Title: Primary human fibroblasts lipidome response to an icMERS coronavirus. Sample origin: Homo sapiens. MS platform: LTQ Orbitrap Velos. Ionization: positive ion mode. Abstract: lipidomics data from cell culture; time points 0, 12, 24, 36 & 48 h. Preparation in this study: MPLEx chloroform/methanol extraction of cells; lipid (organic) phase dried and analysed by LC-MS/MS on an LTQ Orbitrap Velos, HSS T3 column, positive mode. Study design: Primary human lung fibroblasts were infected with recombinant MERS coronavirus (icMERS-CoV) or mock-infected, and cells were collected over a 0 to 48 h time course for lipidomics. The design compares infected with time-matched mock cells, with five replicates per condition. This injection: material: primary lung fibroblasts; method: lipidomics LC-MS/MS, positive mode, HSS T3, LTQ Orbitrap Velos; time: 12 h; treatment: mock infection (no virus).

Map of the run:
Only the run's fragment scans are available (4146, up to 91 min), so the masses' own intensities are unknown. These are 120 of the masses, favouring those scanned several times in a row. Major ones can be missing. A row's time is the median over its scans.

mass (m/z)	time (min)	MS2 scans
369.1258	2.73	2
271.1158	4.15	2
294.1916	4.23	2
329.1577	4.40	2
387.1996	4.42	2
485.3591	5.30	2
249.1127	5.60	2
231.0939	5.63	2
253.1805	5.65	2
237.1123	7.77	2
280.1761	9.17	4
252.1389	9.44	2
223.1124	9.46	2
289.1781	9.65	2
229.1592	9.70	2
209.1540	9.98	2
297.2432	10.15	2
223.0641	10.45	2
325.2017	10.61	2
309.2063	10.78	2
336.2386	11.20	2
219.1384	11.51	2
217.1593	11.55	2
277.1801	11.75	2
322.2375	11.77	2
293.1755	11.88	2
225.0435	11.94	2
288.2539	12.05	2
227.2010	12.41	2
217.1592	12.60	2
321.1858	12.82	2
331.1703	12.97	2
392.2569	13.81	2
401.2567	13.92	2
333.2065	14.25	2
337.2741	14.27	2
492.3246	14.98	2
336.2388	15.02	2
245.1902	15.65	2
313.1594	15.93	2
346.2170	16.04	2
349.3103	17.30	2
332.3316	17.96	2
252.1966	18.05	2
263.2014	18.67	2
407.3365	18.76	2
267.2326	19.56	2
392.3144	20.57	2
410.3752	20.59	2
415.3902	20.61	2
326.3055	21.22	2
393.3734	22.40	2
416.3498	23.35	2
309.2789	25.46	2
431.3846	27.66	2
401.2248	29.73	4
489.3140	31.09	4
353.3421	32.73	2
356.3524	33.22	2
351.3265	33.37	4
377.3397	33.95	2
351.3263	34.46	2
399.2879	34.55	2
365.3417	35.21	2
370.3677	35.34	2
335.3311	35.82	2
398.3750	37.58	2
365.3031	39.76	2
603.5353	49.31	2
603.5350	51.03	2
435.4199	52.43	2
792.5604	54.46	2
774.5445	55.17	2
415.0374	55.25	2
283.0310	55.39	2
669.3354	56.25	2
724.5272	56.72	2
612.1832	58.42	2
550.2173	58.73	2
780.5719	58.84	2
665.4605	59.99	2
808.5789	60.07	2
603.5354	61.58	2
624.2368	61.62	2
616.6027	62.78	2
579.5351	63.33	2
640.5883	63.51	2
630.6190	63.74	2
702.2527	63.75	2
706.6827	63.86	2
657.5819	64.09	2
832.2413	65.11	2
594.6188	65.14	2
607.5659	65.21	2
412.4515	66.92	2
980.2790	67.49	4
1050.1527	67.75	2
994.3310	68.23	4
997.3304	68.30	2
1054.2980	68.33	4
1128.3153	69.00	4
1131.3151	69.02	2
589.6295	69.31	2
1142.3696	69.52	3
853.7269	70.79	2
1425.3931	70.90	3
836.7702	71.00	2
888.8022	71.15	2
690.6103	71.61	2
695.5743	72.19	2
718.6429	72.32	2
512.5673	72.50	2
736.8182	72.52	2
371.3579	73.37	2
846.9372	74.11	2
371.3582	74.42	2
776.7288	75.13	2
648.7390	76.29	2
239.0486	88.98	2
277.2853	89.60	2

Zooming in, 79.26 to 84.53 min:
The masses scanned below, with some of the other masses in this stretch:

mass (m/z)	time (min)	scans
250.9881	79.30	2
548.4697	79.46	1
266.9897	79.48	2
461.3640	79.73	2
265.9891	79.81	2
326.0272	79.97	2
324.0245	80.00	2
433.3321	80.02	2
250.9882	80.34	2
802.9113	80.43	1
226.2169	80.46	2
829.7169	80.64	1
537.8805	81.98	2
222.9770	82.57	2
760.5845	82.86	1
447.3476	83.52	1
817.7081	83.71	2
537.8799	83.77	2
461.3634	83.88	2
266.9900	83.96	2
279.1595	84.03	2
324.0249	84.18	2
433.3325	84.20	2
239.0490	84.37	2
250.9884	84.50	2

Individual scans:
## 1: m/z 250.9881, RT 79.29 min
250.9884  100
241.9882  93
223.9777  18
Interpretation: Likely inorganic or metal-containing ion. This scan alone may not settle the call.

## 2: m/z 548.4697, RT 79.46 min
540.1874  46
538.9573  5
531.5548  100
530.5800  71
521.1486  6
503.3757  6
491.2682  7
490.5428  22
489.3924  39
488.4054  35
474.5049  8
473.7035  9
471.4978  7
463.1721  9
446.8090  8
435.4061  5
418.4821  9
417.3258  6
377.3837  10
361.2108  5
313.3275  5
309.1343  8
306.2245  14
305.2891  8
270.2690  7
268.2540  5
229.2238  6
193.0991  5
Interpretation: Best ion formula, uncertain: C34H62NO4+. This scan alone may not settle the call. Some main peaks are unassigned, so the spectrum may be mixed.

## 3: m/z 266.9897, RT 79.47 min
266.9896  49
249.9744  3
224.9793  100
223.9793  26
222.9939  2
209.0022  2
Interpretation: Likely inorganic or metal-containing ion.

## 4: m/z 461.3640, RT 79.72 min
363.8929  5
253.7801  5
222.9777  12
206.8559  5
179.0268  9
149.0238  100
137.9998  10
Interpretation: Likely formula C29H48O4 ([M+H]+, ion C29H49O4+).
Possible structures for C29H48O4 [M+H]+ (probability): 0.15 1-O-decyl 2-O-undecyl benzene-1,2-dicarboxylate, CCCCCCCCCCCOC(=O)c1ccccc1C(=O)OCCCCCCCCCC; 0.05 2-henicosoxycarbonylbenzoic acid, CCCCCCCCCCCCCCCCCCCCCOC(=O)c1ccccc1C(=O)O; 0.04 1-O-octyl 2-O-tridecyl benzene-1,2-dicarboxylate, CCCCCCCCCCCCCOC(=O)c1ccccc1C(=O)OCCCCCCCC; 0.76 none of these
Annotated peaks: 149.0238 C8H5O3+

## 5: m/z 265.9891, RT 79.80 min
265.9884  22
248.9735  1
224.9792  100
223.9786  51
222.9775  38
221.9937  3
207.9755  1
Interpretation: Likely inorganic or metal-containing ion.

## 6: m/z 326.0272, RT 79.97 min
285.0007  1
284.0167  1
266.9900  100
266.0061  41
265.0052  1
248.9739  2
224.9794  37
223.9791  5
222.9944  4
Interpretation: Tentative formulas, best first: C12H12N3O4S2+ 0.62. The first would be C12H11N3O4S2 as [M+H]+. Assuming C12H12N3O4S2+: peaks explained: 266.9900 C10H7N2O3S2+, 266.0061 C10H8N3O2S2+, 224.9794 C8H5N2O2S2+, 223.9791 C4H6N3O4S2+. Neutral losses: C2H4O2 to 266.0061.

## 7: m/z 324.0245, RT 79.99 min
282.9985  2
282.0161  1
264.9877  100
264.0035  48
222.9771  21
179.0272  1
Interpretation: Tentative formulas, best first: C11H12NNaO7P+ 0.39. Neutral losses: C2H4O2 to 264.0035.

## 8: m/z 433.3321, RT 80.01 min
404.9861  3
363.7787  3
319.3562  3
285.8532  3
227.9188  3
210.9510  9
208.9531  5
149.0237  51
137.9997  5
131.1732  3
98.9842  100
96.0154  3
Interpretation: Best ion formula, uncertain: C27H45O4+. Some main peaks are unassigned, so the spectrum may be mixed.

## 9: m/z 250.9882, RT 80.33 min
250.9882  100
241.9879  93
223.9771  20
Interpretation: Likely inorganic or metal-containing ion.

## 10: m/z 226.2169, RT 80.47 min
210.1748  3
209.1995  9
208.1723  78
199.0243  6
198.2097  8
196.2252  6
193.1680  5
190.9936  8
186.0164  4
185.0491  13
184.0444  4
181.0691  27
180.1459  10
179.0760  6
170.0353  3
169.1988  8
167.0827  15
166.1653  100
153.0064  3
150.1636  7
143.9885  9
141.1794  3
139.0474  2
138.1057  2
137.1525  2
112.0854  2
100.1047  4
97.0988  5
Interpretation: Composition C14H28NO+; not identified further. This scan alone may not settle the call. Some main peaks are unassigned, so the spectrum may be mixed.

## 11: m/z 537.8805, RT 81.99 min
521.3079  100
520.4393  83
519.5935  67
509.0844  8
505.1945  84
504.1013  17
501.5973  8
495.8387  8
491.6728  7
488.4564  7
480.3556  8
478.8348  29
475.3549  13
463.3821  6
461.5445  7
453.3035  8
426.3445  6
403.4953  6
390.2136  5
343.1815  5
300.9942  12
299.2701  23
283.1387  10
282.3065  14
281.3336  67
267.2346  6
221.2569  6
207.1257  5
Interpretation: Likely inorganic or metal-containing ion. This scan alone may not settle the call.

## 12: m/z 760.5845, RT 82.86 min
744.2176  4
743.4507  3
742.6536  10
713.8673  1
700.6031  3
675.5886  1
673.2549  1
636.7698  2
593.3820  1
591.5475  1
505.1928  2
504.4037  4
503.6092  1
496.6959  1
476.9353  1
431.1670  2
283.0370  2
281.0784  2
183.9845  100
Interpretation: Best ion formula, uncertain: C42H83NO8P+. This scan alone may not settle the call. Some main peaks are unassigned, so the spectrum may be mixed.

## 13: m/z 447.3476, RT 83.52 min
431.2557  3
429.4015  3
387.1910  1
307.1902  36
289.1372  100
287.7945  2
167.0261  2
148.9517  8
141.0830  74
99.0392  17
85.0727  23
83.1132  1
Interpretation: Best ion formula, uncertain: C28H47O4+. Some main peaks are unassigned, so the spectrum may be mixed.

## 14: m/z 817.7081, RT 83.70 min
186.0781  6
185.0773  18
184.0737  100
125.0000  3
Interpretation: A weak lead: SM 42:1;O2, C47H96N2O6P, [M]+. The selected precursor is its M+2 isotope peak.

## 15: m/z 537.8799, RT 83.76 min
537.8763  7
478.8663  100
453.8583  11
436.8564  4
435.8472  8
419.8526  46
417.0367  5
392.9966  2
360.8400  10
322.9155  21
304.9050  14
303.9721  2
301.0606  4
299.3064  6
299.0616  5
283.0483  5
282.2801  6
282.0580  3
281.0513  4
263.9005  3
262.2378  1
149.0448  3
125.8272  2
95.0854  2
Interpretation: Likely inorganic or metal-containing ion.

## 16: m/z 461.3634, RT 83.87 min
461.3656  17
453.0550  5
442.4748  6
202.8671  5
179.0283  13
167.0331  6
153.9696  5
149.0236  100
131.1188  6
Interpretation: Best ion formula, uncertain: C29H49O4+. Likely class: Benzene and substituted derivatives.
Possible structures for C29H48O4 [M+H]+ (probability): 0.20 1-O-decyl 2-O-undecyl benzene-1,2-dicarboxylate, CCCCCCCCCCCOC(=O)c1ccccc1C(=O)OCCCCCCCCCC; 0.06 1-O-decyl 2-O-(9-methyldecyl) benzene-1,2-dicarboxylate, CCCCCCCCCCOC(=O)c1ccccc1C(=O)OCCCCCCCCC(C)C; 0.05 2-O-heptan-2-yl 1-O-tetradecyl benzene-1,2-dicarboxylate, CCCCCCCCCCCCCCOC(=O)c1ccccc1C(=O)OC(C)CCCCC; 0.04 1-O-octyl 2-O-tridecyl benzene-1,2-dicarboxylate, CCCCCCCCCCCCCOC(=O)c1ccccc1C(=O)OCCCCCCCC; 0.03 2-O-(8-methylnonyl) 1-O-undecyl benzene-1,2-dicarboxylate, CCCCCCCCCCCOC(=O)c1ccccc1C(=O)OCCCCCCCC(C)C; 0.62 none of these
Annotated peaks: 461.3656 precursor; 167.0331 C8H7O4+; 149.0236 C8H5O3+

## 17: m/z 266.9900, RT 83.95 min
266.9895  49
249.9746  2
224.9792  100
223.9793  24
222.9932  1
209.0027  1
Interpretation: Likely inorganic or metal-containing ion.

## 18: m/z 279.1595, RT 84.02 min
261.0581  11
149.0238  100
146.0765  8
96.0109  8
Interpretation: Likely formula C16H22O4 ([M+H]+, ion C16H23O4+). Likely class: Benzene and substituted derivatives.
Annotated peaks: 149.0238 C8H5O3+

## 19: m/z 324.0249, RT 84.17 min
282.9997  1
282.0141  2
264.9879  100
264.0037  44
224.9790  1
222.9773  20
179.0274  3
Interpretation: Tentative formulas, best first: C8H16KNO8P+ 0.51. The first would be C8H16NO8P as [M+K]+. Assuming C8H16KNO8P+: assigned ions: 264.9879 C6H11KO7P+, 264.0037 C6H12KNO6P+, 222.9773 C4H9KO6P+. Neutral losses: C2H4O2 to 264.0037.

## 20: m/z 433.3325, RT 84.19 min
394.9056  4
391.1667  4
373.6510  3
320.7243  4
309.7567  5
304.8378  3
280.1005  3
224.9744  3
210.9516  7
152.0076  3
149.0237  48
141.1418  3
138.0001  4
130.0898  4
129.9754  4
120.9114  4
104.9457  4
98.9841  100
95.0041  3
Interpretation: Best ion formula, uncertain: C27H45O4+. This scan alone may not settle the call. Some main peaks are unassigned, so the spectrum may be mixed.

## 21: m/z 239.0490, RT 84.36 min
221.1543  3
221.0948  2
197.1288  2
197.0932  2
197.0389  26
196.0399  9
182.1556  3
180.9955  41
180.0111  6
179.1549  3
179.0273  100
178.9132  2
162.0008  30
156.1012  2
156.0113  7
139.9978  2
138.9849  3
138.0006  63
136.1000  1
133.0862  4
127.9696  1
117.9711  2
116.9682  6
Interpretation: Tentative formulas, best first: C10H11N2O3S+ 0.83. The first would be C10H10N2O3S as [M+H]+. Assuming C10H11N2O3S+: peaks explained: 197.0389 C8H9N2O2S+, 180.9955 C8H5O3S+, 180.0111 C8H6NO2S+, 179.0273 C8H7N2OS+, 156.0113 C6H6NO2S+, 138.0006 C6H4NOS+. Neutral losses: C2H2O to 197.0389, C2H4O2 to 179.0273.

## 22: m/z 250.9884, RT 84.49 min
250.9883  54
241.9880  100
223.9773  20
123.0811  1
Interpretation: Likely inorganic or metal-containing ion.

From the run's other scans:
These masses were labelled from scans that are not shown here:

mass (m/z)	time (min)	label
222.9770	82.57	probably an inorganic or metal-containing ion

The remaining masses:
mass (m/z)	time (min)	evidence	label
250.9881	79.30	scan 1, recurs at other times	probably an inorganic or metal-containing ion (perhaps background, or a peak's tail)
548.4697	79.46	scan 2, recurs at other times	tentatively C34H62NO4+ (the spectrum may be mixed) (perhaps background, or a peak's tail)
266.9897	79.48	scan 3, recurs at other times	probably an inorganic or metal-containing ion (perhaps background, or a peak's tail)
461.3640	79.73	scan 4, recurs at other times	probably C29H48O4 [M+H]+ (perhaps background, or a peak's tail)
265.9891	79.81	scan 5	probably an inorganic or metal-containing ion
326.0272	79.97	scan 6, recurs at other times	not assigned (perhaps background, or a peak's tail)
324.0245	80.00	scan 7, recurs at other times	not assigned (perhaps background, or a peak's tail)
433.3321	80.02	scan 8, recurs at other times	tentatively C27H45O4+ (the spectrum may be mixed) (perhaps background, or a peak's tail)
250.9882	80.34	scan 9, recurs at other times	probably an inorganic or metal-containing ion (perhaps background, or a peak's tail)
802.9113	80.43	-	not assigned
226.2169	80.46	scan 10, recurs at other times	probably C14H28NO+ (the spectrum may be mixed) (perhaps background, or a peak's tail)
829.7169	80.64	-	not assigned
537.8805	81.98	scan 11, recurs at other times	probably an inorganic or metal-containing ion (perhaps background, or a peak's tail)
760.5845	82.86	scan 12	tentatively C42H83NO8P+ (the spectrum may be mixed)
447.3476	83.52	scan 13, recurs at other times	tentatively C28H47O4+ (the spectrum may be mixed) (perhaps background, or a peak's tail)
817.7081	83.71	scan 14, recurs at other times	perhaps an isotope peak of C47H96N2O6P+ (perhaps background, or a peak's tail)
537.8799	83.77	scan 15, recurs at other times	probably an inorganic or metal-containing ion (perhaps background, or a peak's tail)
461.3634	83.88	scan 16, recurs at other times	tentatively C29H49O4+ (perhaps background, or a peak's tail)
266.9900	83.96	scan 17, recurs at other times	probably an inorganic or metal-containing ion (perhaps background, or a peak's tail)
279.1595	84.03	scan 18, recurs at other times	probably C16H22O4 [M+H]+ (perhaps background, or a peak's tail)
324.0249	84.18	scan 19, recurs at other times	not assigned (perhaps background, or a peak's tail)
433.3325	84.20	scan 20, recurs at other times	tentatively C27H45O4+ (the spectrum may be mixed) (perhaps background, or a peak's tail)
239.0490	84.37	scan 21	not assigned
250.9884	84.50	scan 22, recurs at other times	probably an inorganic or metal-containing ion (perhaps background, or a peak's tail)